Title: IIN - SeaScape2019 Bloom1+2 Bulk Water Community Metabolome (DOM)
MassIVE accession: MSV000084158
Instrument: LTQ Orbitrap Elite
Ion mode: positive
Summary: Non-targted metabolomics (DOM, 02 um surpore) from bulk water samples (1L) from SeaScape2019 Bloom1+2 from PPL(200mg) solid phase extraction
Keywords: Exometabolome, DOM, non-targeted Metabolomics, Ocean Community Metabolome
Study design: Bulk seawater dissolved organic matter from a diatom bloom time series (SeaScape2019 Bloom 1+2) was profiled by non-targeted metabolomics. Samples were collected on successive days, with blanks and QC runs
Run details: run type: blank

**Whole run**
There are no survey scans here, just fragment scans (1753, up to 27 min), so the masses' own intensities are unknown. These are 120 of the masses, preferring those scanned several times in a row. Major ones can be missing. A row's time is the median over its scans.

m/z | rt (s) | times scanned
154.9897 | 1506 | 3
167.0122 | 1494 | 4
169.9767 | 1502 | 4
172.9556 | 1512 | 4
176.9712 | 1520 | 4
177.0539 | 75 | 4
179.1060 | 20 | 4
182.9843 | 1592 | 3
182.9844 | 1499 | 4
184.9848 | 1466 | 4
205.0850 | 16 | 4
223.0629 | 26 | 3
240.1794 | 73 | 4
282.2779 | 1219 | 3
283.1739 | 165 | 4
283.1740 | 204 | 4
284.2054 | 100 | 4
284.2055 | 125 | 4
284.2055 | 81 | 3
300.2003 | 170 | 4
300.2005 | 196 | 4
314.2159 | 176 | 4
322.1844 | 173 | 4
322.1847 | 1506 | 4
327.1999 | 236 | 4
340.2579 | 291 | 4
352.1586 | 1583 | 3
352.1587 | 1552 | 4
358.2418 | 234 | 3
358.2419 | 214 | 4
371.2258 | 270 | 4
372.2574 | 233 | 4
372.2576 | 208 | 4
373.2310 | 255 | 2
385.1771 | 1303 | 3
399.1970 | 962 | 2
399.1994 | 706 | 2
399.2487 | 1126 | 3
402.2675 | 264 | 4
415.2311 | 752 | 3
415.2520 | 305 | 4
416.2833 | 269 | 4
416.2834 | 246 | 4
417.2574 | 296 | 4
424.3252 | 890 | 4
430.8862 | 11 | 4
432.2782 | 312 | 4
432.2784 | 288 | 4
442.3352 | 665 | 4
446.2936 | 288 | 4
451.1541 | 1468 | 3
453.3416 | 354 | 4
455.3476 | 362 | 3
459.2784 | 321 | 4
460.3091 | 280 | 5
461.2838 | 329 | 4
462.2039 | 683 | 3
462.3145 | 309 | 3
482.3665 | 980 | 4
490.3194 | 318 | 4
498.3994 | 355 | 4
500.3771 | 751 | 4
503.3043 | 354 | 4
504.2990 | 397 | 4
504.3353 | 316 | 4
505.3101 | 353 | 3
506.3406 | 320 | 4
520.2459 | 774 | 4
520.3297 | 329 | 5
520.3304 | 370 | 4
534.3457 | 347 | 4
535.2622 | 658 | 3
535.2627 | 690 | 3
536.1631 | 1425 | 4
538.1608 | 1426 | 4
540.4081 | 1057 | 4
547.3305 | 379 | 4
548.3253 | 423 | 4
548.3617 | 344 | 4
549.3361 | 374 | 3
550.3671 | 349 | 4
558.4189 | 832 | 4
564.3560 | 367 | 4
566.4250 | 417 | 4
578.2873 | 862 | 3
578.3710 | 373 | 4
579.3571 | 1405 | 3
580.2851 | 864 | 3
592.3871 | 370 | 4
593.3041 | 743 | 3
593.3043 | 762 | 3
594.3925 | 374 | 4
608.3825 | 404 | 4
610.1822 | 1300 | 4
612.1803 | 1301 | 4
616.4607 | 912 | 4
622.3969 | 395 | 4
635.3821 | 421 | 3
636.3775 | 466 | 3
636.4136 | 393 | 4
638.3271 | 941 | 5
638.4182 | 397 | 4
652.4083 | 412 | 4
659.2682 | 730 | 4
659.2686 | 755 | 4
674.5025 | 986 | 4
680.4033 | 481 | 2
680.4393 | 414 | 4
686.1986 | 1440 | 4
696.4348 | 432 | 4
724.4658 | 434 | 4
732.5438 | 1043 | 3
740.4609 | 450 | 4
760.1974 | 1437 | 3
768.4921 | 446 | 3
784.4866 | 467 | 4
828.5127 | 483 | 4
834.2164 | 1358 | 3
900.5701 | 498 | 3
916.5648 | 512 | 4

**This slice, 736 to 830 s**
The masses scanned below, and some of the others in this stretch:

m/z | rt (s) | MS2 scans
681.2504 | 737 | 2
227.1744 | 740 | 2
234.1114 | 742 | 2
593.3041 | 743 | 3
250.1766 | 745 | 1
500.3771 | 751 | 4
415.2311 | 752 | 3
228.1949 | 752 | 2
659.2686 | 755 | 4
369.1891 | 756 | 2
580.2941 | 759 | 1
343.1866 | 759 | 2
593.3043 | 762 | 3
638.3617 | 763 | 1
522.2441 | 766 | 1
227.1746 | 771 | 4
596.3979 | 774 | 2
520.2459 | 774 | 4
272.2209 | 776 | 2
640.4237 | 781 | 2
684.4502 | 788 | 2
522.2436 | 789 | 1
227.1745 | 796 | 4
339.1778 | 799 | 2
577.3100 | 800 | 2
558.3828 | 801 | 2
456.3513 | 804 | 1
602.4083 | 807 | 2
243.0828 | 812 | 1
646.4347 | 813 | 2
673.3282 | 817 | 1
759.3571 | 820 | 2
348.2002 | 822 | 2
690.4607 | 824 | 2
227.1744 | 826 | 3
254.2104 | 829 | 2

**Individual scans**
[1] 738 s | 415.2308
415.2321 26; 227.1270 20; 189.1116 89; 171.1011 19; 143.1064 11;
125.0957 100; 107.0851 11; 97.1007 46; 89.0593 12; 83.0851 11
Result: Composition C21H35O8+; not identified further.
Peaks:
  m/z 83.0851 C6H11+
  m/z 89.0593 C4H9O2+
  m/z 97.1007 C7H13+
  m/z 107.0851 C8H11+
  m/z 125.0957 C8H13O+
  m/z 143.1064 C8H15O2+
  m/z 171.1011 C9H15O3+
  m/z 189.1116 C9H17O4+
  m/z 227.1270 C12H19O4+
  m/z 415.2321 C21H35O8+ (precursor)

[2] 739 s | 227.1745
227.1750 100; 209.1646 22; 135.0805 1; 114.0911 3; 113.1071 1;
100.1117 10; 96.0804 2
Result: Composition C12H23N2O2+; not identified further.
Peaks:
  m/z 96.0804 C6H10N+
  m/z 100.1117 C6H14N+
  m/z 114.0911 C6H12NO+
  m/z 209.1646 C12H21N2O+
  m/z 227.1750 C12H23N2O2+ (precursor)

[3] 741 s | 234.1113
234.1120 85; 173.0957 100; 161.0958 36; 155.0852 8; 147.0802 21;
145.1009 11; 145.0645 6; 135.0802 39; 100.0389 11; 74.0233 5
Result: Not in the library, but it fragments like Metaxalone (Cc1cc(C)cc(OCC2CNC(=O)O2)c1) offset by +12.0000 = +C. (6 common, 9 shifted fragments) Likely C13H15NO3, observed as [M+H]+. The formula is firmer than the structure.
Peaks:
  m/z 74.0233 C2H4NO2+
  m/z 100.0389 C4H6NO2+
  m/z 135.0802 C9H11O+
  m/z 145.0645 C10H9O+
  m/z 145.1009 C11H13+
  m/z 147.0802 C10H11O+
  m/z 155.0852 C12H11+
  m/z 161.0958 C11H13O+
  m/z 173.0957 C12H13O+
  m/z 234.1120 C13H16NO3+ (precursor)

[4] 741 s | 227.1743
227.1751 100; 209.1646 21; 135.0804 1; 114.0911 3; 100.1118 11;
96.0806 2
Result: Composition C12H23N2O2+; not identified further.
Peaks:
  m/z 96.0806 C6H10N+
  m/z 100.1118 C6H14N+
  m/z 114.0911 C6H12NO+
  m/z 135.0804 C9H11O+
  m/z 209.1646 C12H21N2O+
  m/z 227.1751 C12H23N2O2+ (precursor)

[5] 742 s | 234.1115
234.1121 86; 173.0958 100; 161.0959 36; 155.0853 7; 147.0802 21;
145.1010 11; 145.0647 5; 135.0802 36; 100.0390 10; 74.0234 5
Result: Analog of Metaxalone (Cc1cc(C)cc(OCC2CNC(=O)O2)c1); mass difference +12.0000, +C. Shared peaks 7, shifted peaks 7. Likely C13H15NO3, observed as [M+H]+. Treat the relationship as a lead only.
Peaks:
  m/z 74.0234 C2H4NO2+
  m/z 100.0390 C4H6NO2+
  m/z 135.0802 C9H11O+
  m/z 145.0647 C10H9O+
  m/z 145.1010 C11H13+
  m/z 147.0802 C10H11O+
  m/z 155.0853 C12H11+
  m/z 161.0959 C11H13O+
  m/z 173.0958 C12H13O+
  m/z 234.1121 C13H16NO3+ (precursor)

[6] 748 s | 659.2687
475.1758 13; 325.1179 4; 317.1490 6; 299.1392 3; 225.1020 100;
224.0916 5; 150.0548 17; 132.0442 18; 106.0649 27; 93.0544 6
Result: C35H39N4O9+; most likely C35H38N4O9 as [M+H]+. No structure assigned. Class: Benzene and substituted derivatives.
Peaks:
  m/z 93.0544 C3H9O3+
  m/z 106.0649 C7H8N+
  m/z 132.0442 C8H6NO+
  m/z 150.0548 C8H8NO2+
  m/z 224.0916 C11H14NO4+
  m/z 225.1020 C14H13N2O+
  m/z 317.1490 C17H21N2O4+
  m/z 325.1179 C18H17N2O4+
  m/z 475.1758 C31H25NO4+•
Chance of each structure for C35H38N4O9 [M+H]+:
  O=C(Nc1ccc(Cc2ccc(NC(=O)OCC(O)CO)cc2)cc1)Nc1ccc(Cc2ccc(NC(=O)OCC(O)CO)cc2)cc1 (in silico) 20%
  not listed 80%

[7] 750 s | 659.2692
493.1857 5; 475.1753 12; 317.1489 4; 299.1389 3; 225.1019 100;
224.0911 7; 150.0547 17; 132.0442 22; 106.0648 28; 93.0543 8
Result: C35H39N4O9+; most likely C35H38N4O9 as [M+H]+. No structure assigned. Class: Benzene and substituted derivatives.
Peaks:
  m/z 93.0543 C3H9O3+
  m/z 106.0648 C7H8N+
  m/z 132.0442 C8H6NO+
  m/z 150.0547 C8H8NO2+
  m/z 224.0911 C11H14NO4+
  m/z 225.1019 C14H13N2O+
  m/z 317.1489 C17H21N2O4+
  m/z 475.1753 C28H27O7+
Chance of each structure for C35H38N4O9 [M+H]+:
  O=C(Nc1ccc(Cc2ccc(NC(=O)OCC(O)CO)cc2)cc1)Nc1ccc(Cc2ccc(NC(=O)OCC(O)CO)cc2)cc1 (in silico) 20%
  not listed 80%

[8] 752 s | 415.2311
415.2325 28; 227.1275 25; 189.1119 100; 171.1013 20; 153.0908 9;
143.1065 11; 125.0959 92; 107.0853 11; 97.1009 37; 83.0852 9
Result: Composition C21H35O8+; not identified further.
Peaks:
  m/z 83.0852 C6H11+
  m/z 97.1009 C7H13+
  m/z 107.0853 C8H11+
  m/z 125.0959 C8H13O+
  m/z 143.1065 C8H15O2+
  m/z 153.0908 C9H13O2+
  m/z 171.1013 C9H15O3+
  m/z 189.1119 C9H17O4+
  m/z 227.1275 C12H19O4+
  m/z 415.2325 C21H35O8+ (precursor)

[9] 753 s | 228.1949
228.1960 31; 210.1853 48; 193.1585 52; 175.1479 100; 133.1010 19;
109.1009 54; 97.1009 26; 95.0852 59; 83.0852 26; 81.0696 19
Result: Composition C13H26NO2+; not identified further. Class: Fatty Acyls.
Peaks:
  m/z 81.0696 C6H9+
  m/z 83.0852 C6H11+
  m/z 95.0852 C7H11+
  m/z 97.1009 C7H13+
  m/z 109.1009 C8H13+
  m/z 133.1010 C10H13+
  m/z 175.1479 C13H19+
  m/z 193.1585 C13H21O+
  m/z 210.1853 C13H24NO+
  m/z 228.1960 C13H26NO2+ (precursor)

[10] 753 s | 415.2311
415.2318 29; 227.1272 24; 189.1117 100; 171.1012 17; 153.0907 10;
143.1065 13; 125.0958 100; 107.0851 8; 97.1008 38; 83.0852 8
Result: Composition C21H35O8+; not identified further.
Peaks:
  m/z 83.0852 C6H11+
  m/z 97.1008 C7H13+
  m/z 107.0851 C8H11+
  m/z 125.0958 C8H13O+
  m/z 143.1065 C8H15O2+
  m/z 153.0907 C9H13O2+
  m/z 171.1012 C9H15O3+
  m/z 189.1117 C9H17O4+
  m/z 227.1272 C12H19O4+
  m/z 415.2318 C21H35O8+ (precursor)

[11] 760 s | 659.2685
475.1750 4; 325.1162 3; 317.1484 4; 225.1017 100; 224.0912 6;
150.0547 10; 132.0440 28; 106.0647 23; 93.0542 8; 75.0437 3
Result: C35H39N4O9+; most likely C35H38N4O9 as [M+H]+. No structure assigned. Class: Benzene and substituted derivatives.
Peaks:
  m/z 93.0542 C3H9O3+
  m/z 106.0647 C7H8N+
  m/z 132.0440 C8H6NO+
  m/z 150.0547 C8H8NO2+
  m/z 224.0912 C11H14NO4+
  m/z 225.1017 C14H13N2O+
  m/z 317.1484 C17H21N2O4+
Chance of each structure for C35H38N4O9 [M+H]+:
  O=C(Nc1ccc(Cc2ccc(NC(=O)OCC(O)CO)cc2)cc1)Nc1ccc(Cc2ccc(NC(=O)OCC(O)CO)cc2)cc1 (in silico) 20%
  not listed 80%

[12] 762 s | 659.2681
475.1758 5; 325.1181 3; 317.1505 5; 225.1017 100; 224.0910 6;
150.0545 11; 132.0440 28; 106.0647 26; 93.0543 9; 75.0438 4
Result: C35H39N4O9+; most likely C35H38N4O9 as [M+H]+. No structure assigned. Class: Benzene and substituted derivatives.
Peaks:
  m/z 93.0543 C3H9O3+
  m/z 106.0647 C7H8N+
  m/z 132.0440 C8H6NO+
  m/z 150.0545 C8H8NO2+
  m/z 224.0910 C11H14NO4+
  m/z 225.1017 C14H13N2O+
Chance of each structure for C35H38N4O9 [M+H]+:
  O=C(Nc1ccc(Cc2ccc(NC(=O)OCC(O)CO)cc2)cc1)Nc1ccc(Cc2ccc(NC(=O)OCC(O)CO)cc2)cc1 (in silico) 20%
  not listed 80%

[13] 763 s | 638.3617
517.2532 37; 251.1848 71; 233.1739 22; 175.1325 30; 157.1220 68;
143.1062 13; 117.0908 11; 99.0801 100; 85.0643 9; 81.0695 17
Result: Low-mass fragments fit 157.1220 C9H17O2+, 143.1062 C8H15O2+, 117.0908 C6H13O2+, 99.0801 C6H11O+, 85.0643 C5H9O+, 81.0695 C6H9+.

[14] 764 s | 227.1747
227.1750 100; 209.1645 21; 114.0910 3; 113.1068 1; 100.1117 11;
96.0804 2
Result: C12H23N2O2+; most likely C12H22N2O2 as [M+H]+. No structure assigned.
Peaks:
  m/z 96.0804 C6H10N+
  m/z 100.1117 C6H14N+
  m/z 114.0910 C6H12NO+
  m/z 209.1645 C12H21N2O+
  m/z 227.1750 C12H23N2O2+ (precursor)
Chance of each structure for C12H22N2O2 [M+H]+:
  1,8-diazacyclotetradeca-7,14-diene-7,14-diol, OC1=NCCCCCC(O)=NCCCCC1 41%
  1,8-diazacyclotetradecane-2,7-dione, O=C1CCCCC(=O)NCCCCCCN1 11%
  6-(3,4,5,6-tetrahydro-2H-azepin-7-ylamino)hexanoic acid, O=C(O)CCCCCNC1=NCCCCC1 6%
  not listed 42%

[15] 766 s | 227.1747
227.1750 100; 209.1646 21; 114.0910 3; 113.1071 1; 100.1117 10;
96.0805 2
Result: Composition C12H23N2O2+; not identified further.
Peaks:
  m/z 96.0805 C6H10N+
  m/z 100.1117 C6H14N+
  m/z 114.0910 C6H12NO+
  m/z 209.1646 C12H21N2O+
  m/z 227.1750 C12H23N2O2+ (precursor)

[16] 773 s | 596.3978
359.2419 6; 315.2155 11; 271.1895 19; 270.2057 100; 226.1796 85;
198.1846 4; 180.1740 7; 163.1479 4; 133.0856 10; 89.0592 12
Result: Ranked ion formulas (unconfirmed): C29H58NO11+, score 0.77. Top candidate: [M+NH4]+ of C29H54O11. Under C29H58NO11+: assigned product ions: 359.2419 C19H35O6+, 315.2155 C17H31O5+, 271.1895 C15H27O4+, 270.2057 C15H28NO3+, 226.1796 C13H24NO2+, 198.1846 C12H24NO+, 180.1740 C12H22N+, 163.1479 C12H19+, 133.0856 C6H13O3+, 89.0592 C4H9O2+.

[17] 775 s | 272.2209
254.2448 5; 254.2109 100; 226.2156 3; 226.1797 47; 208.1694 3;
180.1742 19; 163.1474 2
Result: C15H30NO3+; most likely C15H29NO3 as [M+H]+. No structure assigned. Class: Fatty Acyls.
Peaks:
  m/z 180.1742 C12H22N+
  m/z 226.1797 C13H24NO2+
  m/z 254.2109 C15H28NO2+
Chance of each structure for C15H29NO3 [M+H]+:
  CN(C)C(=O)CCCCCCCCCCCC(=O)O (in silico) 16%
  CCNC(=O)CCCCCCCCCCCC(=O)O (in silico) 6%
  not listed 78%

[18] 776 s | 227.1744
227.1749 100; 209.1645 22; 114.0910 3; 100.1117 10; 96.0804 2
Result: C12H23N2O2+; most likely C12H22N2O2 as [M+H]+. No structure assigned.
Peaks:
  m/z 96.0804 C6H10N+
  m/z 100.1117 C6H14N+
  m/z 114.0910 C6H12NO+
  m/z 209.1645 C12H21N2O+
  m/z 227.1749 C12H23N2O2+ (precursor)
Chance of each structure for C12H22N2O2 [M+H]+:
  1,8-diazacyclotetradeca-7,14-diene-7,14-diol, OC1=NCCCCCC(O)=NCCCCC1 41%
  1,8-diazacyclotetradecane-2,7-dione, O=C1CCCCC(=O)NCCCCCCN1 11%
  6-(3,4,5,6-tetrahydro-2H-azepin-7-ylamino)hexanoic acid, O=C(O)CCCCCNC1=NCCCCC1 6%
  not listed 42%

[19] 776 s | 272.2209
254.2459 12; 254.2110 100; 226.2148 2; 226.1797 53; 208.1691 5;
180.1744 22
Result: C15H30NO3+; most likely C15H29NO3 as [M+H]+. No structure assigned.
Peaks:
  m/z 180.1744 C12H22N+
  m/z 208.1691 C13H22NO+
  m/z 226.1797 C13H24NO2+
  m/z 254.2110 C15H28NO2+
Chance of each structure for C15H29NO3 [M+H]+:
  CN(C)C(=O)CCCCCCCCCCCC(=O)O (in silico) 9%
  CCC(C)CNC(=O)CCCCCCCCC(=O)O (in silico) 3%
  not listed 88%

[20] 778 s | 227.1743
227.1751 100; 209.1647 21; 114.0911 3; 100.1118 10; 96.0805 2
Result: C12H23N2O2+; most likely C12H22N2O2 as [M+H]+. No structure assigned.
Peaks:
  m/z 96.0805 C6H10N+
  m/z 100.1118 C6H14N+
  m/z 114.0911 C6H12NO+
  m/z 209.1647 C12H21N2O+
  m/z 227.1751 C12H23N2O2+ (precursor)
Chance of each structure for C12H22N2O2 [M+H]+:
  1,8-diazacyclotetradeca-7,14-diene-7,14-diol, OC1=NCCCCCC(O)=NCCCCC1 41%
  1,8-diazacyclotetradecane-2,7-dione, O=C1CCCCC(=O)NCCCCCCN1 11%
  6-(3,4,5,6-tetrahydro-2H-azepin-7-ylamino)hexanoic acid, O=C(O)CCCCCNC1=NCCCCC1 6%
  not listed 42%

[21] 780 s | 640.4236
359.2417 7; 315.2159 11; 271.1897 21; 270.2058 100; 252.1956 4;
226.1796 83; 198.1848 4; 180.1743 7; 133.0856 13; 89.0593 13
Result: Tentative composition C31H62NO12+.
Peaks:
  m/z 89.0593 C4H9O2+
  m/z 133.0856 C6H13O3+
  m/z 180.1743 C12H22N+
  m/z 226.1796 C13H24NO2+
  m/z 270.2058 C15H28NO3+
  m/z 271.1897 C15H27O4+
  m/z 315.2159 C17H31O5+
  m/z 359.2417 C19H35O6+

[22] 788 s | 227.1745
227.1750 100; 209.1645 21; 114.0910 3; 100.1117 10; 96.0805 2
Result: C12H23N2O2+; most likely C12H22N2O2 as [M+H]+. No structure assigned.
Peaks:
  m/z 96.0805 C6H10N+
  m/z 100.1117 C6H14N+
  m/z 114.0910 C6H12NO+
  m/z 209.1645 C12H21N2O+
  m/z 227.1750 C12H23N2O2+ (precursor)
Chance of each structure for C12H22N2O2 [M+H]+:
  1,8-diazacyclotetradeca-7,14-diene-7,14-diol, OC1=NCCCCCC(O)=NCCCCC1 41%
  1,8-diazacyclotetradecane-2,7-dione, O=C1CCCCC(=O)NCCCCCCN1 11%
  6-(3,4,5,6-tetrahydro-2H-azepin-7-ylamino)hexanoic acid, O=C(O)CCCCCNC1=NCCCCC1 6%
  not listed 42%

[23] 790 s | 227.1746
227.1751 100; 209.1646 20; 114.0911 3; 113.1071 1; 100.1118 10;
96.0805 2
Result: Composition C12H23N2O2+; not identified further.
Peaks:
  m/z 96.0805 C6H10N+
  m/z 100.1118 C6H14N+
  m/z 114.0911 C6H12NO+
  m/z 209.1646 C12H21N2O+
  m/z 227.1751 C12H23N2O2+ (precursor)

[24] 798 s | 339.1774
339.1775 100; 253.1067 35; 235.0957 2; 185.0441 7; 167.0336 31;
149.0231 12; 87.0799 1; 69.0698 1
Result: C18H27O6+; most likely C18H26O6 as [M+H]+. No structure assigned. Class: Benzene and substituted derivatives.
Peaks:
  m/z 69.0698 C5H9+
  m/z 149.0231 C8H5O3+
  m/z 167.0336 C8H7O4+
  m/z 185.0441 C8H9O5+
  m/z 235.0957 C13H15O4+
  m/z 253.1067 C13H17O5+
  m/z 339.1775 C18H27O6+ (precursor)
Chance of each structure for C18H26O6 [M+H]+:
  bis(3-hydroxy-2,2-dimethylpropyl) benzene-1,4-dicarboxylate, CC(C)(CO)COC(=O)c1ccc(C(=O)OCC(C)(C)CO)cc1 29%
  bis(5-hydroxypentyl) benzene-1,4-dicarboxylate, O=C(OCCCCCO)c1ccc(C(=O)OCCCCCO)cc1 19%
  not listed 52%

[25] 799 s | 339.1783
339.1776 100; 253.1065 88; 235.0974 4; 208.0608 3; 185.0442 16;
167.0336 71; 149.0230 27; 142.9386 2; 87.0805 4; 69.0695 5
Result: C18H27O6+; most likely C18H26O6 as [M+H]+. No structure assigned. Class: Benzene and substituted derivatives.
Peaks:
  m/z 69.0695 C5H9+
  m/z 87.0805 C5H11O+
  m/z 149.0230 C8H5O3+
  m/z 167.0336 C8H7O4+
  m/z 185.0442 C8H9O5+
  m/z 253.1065 C13H17O5+
  m/z 339.1776 C18H27O6+ (precursor)
Chance of each structure for C18H26O6 [M+H]+:
  bis(3-hydroxy-2,2-dimethylpropyl) benzene-1,4-dicarboxylate, CC(C)(CO)COC(=O)c1ccc(C(=O)OCC(C)(C)CO)cc1 29%
  bis(5-hydroxypentyl) benzene-1,4-dicarboxylate, O=C(OCCCCCO)c1ccc(C(=O)OCCCCCO)cc1 19%
  not listed 52%

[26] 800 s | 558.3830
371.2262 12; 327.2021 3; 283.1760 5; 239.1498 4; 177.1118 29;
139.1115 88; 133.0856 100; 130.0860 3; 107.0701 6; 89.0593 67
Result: C26H56NO11+; most likely C26H52O11 as [M+NH4]+. No structure assigned.
Peaks:
  m/z 89.0593 C4H9O2+
  m/z 107.0701 C4H11O3+
  m/z 133.0856 C6H13O3+
  m/z 139.1115 C9H15O+
  m/z 177.1118 C8H17O4+
  m/z 371.2262 C16H35O9+
Chance of each structure for C26H52O11 [M+NH4]+:
  COC(=O)CCCCCCCCOCCOCCOCCOCCOCCOCCOCCOCCO (in silico) 14%
  not listed 86%

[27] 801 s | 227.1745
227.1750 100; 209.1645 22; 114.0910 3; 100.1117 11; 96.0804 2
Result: C12H23N2O2+; most likely C12H22N2O2 as [M+H]+. No structure assigned.
Peaks:
  m/z 96.0804 C6H10N+
  m/z 100.1117 C6H14N+
  m/z 114.0910 C6H12NO+
  m/z 209.1645 C12H21N2O+
  m/z 227.1750 C12H23N2O2+ (precursor)
Chance of each structure for C12H22N2O2 [M+H]+:
  1,8-diazacyclotetradeca-7,14-diene-7,14-diol, OC1=NCCCCCC(O)=NCCCCC1 41%
  1,8-diazacyclotetradecane-2,7-dione, O=C1CCCCC(=O)NCCCCCCN1 11%
  6-(3,4,5,6-tetrahydro-2H-azepin-7-ylamino)hexanoic acid, O=C(O)CCCCCNC1=NCCCCC1 6%
  not listed 42%

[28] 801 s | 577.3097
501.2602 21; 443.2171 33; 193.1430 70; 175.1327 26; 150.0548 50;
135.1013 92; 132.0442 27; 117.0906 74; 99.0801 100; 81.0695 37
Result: Ranked ion formulas (unconfirmed): C30H45N2O9+, score 0.70. Top candidate: [M+H]+ of C30H44N2O9. Under C30H45N2O9+: fragment formulas: 443.2171 C24H31N2O6+, 193.1430 C9H21O4+, 175.1327 C9H19O3+, 150.0548 C8H8NO2+, 135.1013 C6H15O3+, 132.0442 C8H6NO+, 117.0906 C6H13O2+, 99.0801 C6H11O+, 81.0695 C6H9+.

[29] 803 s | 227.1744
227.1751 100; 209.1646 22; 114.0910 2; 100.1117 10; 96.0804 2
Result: C12H23N2O2+; most likely C12H22N2O2 as [M+H]+. No structure assigned.
Peaks:
  m/z 96.0804 C6H10N+
  m/z 100.1117 C6H14N+
  m/z 114.0910 C6H12NO+
  m/z 209.1646 C12H21N2O+
  m/z 227.1751 C12H23N2O2+ (precursor)
Chance of each structure for C12H22N2O2 [M+H]+:
  1,8-diazacyclotetradeca-7,14-diene-7,14-diol, OC1=NCCCCCC(O)=NCCCCC1 41%
  1,8-diazacyclotetradecane-2,7-dione, O=C1CCCCC(=O)NCCCCCCN1 11%
  6-(3,4,5,6-tetrahydro-2H-azepin-7-ylamino)hexanoic acid, O=C(O)CCCCCNC1=NCCCCC1 6%
  not listed 42%

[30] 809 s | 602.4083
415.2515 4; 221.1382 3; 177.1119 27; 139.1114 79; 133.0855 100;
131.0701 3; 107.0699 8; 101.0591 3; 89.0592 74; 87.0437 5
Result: C28H60NO12+; most likely C28H56O12 as [M+NH4]+. No structure assigned.
Peaks:
  m/z 87.0437 C4H7O2+
  m/z 89.0592 C4H9O2+
  m/z 107.0699 C4H11O3+
  m/z 133.0855 C6H13O3+
  m/z 139.1114 C9H15O+
  m/z 177.1119 C8H17O4+
  m/z 415.2515 C18H39O10+

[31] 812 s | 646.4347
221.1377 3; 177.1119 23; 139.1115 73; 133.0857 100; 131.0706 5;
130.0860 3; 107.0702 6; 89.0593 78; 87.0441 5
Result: C30H64NO13+; most likely C30H60O13 as [M+NH4]+. No structure assigned. Class: Fatty Acyls.
Peaks:
  m/z 87.0441 C4H7O2+
  m/z 89.0593 C4H9O2+
  m/z 107.0702 C4H11O3+
  m/z 131.0706 C6H11O3+
  m/z 133.0857 C6H13O3+
  m/z 139.1115 C9H15O+
  m/z 177.1119 C8H17O4+

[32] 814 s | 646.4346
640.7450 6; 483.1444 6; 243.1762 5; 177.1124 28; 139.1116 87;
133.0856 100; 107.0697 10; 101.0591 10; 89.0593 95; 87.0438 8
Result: Tentative composition C30H64NO13+. This spectrum alone may not be enough to confirm it.
Peaks:
  m/z 87.0438 C4H7O2+
  m/z 89.0593 C4H9O2+
  m/z 101.0591 C5H9O2+
  m/z 107.0697 C4H11O3+
  m/z 133.0856 C6H13O3+
  m/z 139.1116 C9H15O+
  m/z 177.1124 C8H17O4+
Chance of each structure for C30H60O13 [M+NH4]+:
  CCCCCCCC(=O)OCCOCCOCCOCCOCCOCCOCCOCCOCCOCCOCCO 45%
  CCCCC(CC)C(=O)OCCOCCOCCOCCOCCOCCOCCOCCOCCOCCOCCO 5%
  not listed 50%

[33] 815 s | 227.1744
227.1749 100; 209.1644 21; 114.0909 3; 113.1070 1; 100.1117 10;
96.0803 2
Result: Composition C12H23N2O2+; not identified further.
Peaks:
  m/z 96.0803 C6H10N+
  m/z 100.1117 C6H14N+
  m/z 114.0909 C6H12NO+
  m/z 209.1644 C12H21N2O+
  m/z 227.1749 C12H23N2O2+ (precursor)

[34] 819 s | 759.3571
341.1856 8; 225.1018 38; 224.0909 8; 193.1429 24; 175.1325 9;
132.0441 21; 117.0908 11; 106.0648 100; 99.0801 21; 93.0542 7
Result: Low-mass fragments fit 117.0908 C6H13O2+, 106.0648 C7H8N+, 99.0801 C6H11O+, 93.0542 C3H9O3+.

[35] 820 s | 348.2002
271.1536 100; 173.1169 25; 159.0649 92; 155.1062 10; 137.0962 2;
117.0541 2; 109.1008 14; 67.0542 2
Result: Composition C16H30NO7+; not identified further. Class: Glycerolipids.
Peaks:
  m/z 109.1008 C8H13+
  m/z 155.1062 C9H15O2+
  m/z 159.0649 C7H11O4+
  m/z 173.1169 C9H17O3+
  m/z 271.1536 C14H23O5+

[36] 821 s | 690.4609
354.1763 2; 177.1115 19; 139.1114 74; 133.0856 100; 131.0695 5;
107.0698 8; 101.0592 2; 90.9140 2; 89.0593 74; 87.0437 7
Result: C32H68NO14+; most likely C32H64O14 as [M+NH4]+. No structure assigned. Class: Fatty Acyls.
Peaks:
  m/z 87.0437 C4H7O2+
  m/z 89.0593 C4H9O2+
  m/z 107.0698 C4H11O3+
  m/z 131.0695 C6H11O3+
  m/z 133.0856 C6H13O3+
  m/z 139.1114 C9H15O+
  m/z 177.1115 C8H17O4+

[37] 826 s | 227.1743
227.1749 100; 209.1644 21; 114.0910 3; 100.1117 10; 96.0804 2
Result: C12H23N2O2+; most likely C12H22N2O2 as [M+H]+. No structure assigned.
Peaks:
  m/z 96.0804 C6H10N+
  m/z 100.1117 C6H14N+
  m/z 114.0910 C6H12NO+
  m/z 209.1644 C12H21N2O+
  m/z 227.1749 C12H23N2O2+ (precursor)
Chance of each structure for C12H22N2O2 [M+H]+:
  1,8-diazacyclotetradeca-7,14-diene-7,14-diol, OC1=NCCCCCC(O)=NCCCCC1 41%
  1,8-diazacyclotetradecane-2,7-dione, O=C1CCCCC(=O)NCCCCCCN1 11%
  6-(3,4,5,6-tetrahydro-2H-azepin-7-ylamino)hexanoic acid, O=C(O)CCCCCNC1=NCCCCC1 6%
  not listed 42%

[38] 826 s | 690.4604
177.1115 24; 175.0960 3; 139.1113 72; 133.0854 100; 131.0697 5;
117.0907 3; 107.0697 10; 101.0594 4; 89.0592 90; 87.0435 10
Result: C32H68NO14+; most likely C32H64O14 as [M+NH4]+. No structure assigned. Class: Fatty Acyls.
Peaks:
  m/z 87.0435 C4H7O2+
  m/z 89.0592 C4H9O2+
  m/z 107.0697 C4H11O3+
  m/z 131.0697 C6H11O3+
  m/z 133.0854 C6H13O3+
  m/z 139.1113 C9H15O+
  m/z 177.1115 C8H17O4+

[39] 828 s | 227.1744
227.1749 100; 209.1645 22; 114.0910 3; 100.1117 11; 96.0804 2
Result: C12H23N2O2+; most likely C12H22N2O2 as [M+H]+. No structure assigned.
Peaks:
  m/z 96.0804 C6H10N+
  m/z 100.1117 C6H14N+
  m/z 114.0910 C6H12NO+
  m/z 209.1645 C12H21N2O+
  m/z 227.1749 C12H23N2O2+ (precursor)
Chance of each structure for C12H22N2O2 [M+H]+:
  1,8-diazacyclotetradeca-7,14-diene-7,14-diol, OC1=NCCCCCC(O)=NCCCCC1 41%
  1,8-diazacyclotetradecane-2,7-dione, O=C1CCCCC(=O)NCCCCCCN1 11%
  6-(3,4,5,6-tetrahydro-2H-azepin-7-ylamino)hexanoic acid, O=C(O)CCCCCNC1=NCCCCC1 6%
  not listed 42%

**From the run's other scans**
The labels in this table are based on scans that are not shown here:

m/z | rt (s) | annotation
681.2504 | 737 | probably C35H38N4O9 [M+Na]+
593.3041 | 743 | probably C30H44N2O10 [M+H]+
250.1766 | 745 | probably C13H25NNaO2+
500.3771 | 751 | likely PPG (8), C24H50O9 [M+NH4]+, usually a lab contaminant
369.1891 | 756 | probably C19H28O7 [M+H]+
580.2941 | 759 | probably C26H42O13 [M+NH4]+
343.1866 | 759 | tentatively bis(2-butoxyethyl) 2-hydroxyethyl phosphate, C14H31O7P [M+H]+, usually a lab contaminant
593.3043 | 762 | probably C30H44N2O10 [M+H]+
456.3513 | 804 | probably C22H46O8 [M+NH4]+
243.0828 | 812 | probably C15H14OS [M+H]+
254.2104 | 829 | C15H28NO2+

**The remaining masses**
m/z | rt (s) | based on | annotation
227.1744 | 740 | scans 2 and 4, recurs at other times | C12H23N2O2+ (perhaps background, or a peak's tail)
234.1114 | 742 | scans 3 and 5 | probably C13H15NO3 [M+H]+
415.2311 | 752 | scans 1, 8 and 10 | C21H35O8+
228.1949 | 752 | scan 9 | C13H26NO2+
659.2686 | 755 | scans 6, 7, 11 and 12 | probably C35H38N4O9 [M+H]+
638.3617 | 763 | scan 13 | not assigned
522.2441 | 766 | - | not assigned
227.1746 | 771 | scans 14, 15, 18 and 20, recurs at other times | probably C12H22N2O2 [M+H]+ (perhaps background, or a peak's tail)
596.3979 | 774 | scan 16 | not assigned
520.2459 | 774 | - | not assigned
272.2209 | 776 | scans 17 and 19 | probably C15H29NO3 [M+H]+
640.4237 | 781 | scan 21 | tentatively C31H62NO12+
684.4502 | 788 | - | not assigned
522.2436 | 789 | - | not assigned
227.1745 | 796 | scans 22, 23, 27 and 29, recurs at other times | probably C12H22N2O2 [M+H]+ (perhaps background, or a peak's tail)
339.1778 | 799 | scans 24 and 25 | probably C18H26O6 [M+H]+
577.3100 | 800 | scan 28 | not assigned
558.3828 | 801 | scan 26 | probably C26H52O11 [M+NH4]+, in a PEG-type series, so probably a contaminant
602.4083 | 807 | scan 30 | probably C28H56O12 [M+NH4]+, in a PEG-type series, so probably a contaminant
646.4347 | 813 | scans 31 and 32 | probably C30H60O13 [M+NH4]+, in a PEG-type series, so probably a contaminant
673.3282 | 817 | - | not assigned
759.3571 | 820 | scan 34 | not assigned
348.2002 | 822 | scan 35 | C16H30NO7+
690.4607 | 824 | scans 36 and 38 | probably C32H64O14 [M+NH4]+, in a PEG-type series, so probably a contaminant
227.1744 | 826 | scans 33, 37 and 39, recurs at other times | probably C12H22N2O2 [M+H]+ (perhaps background, or a peak's tail)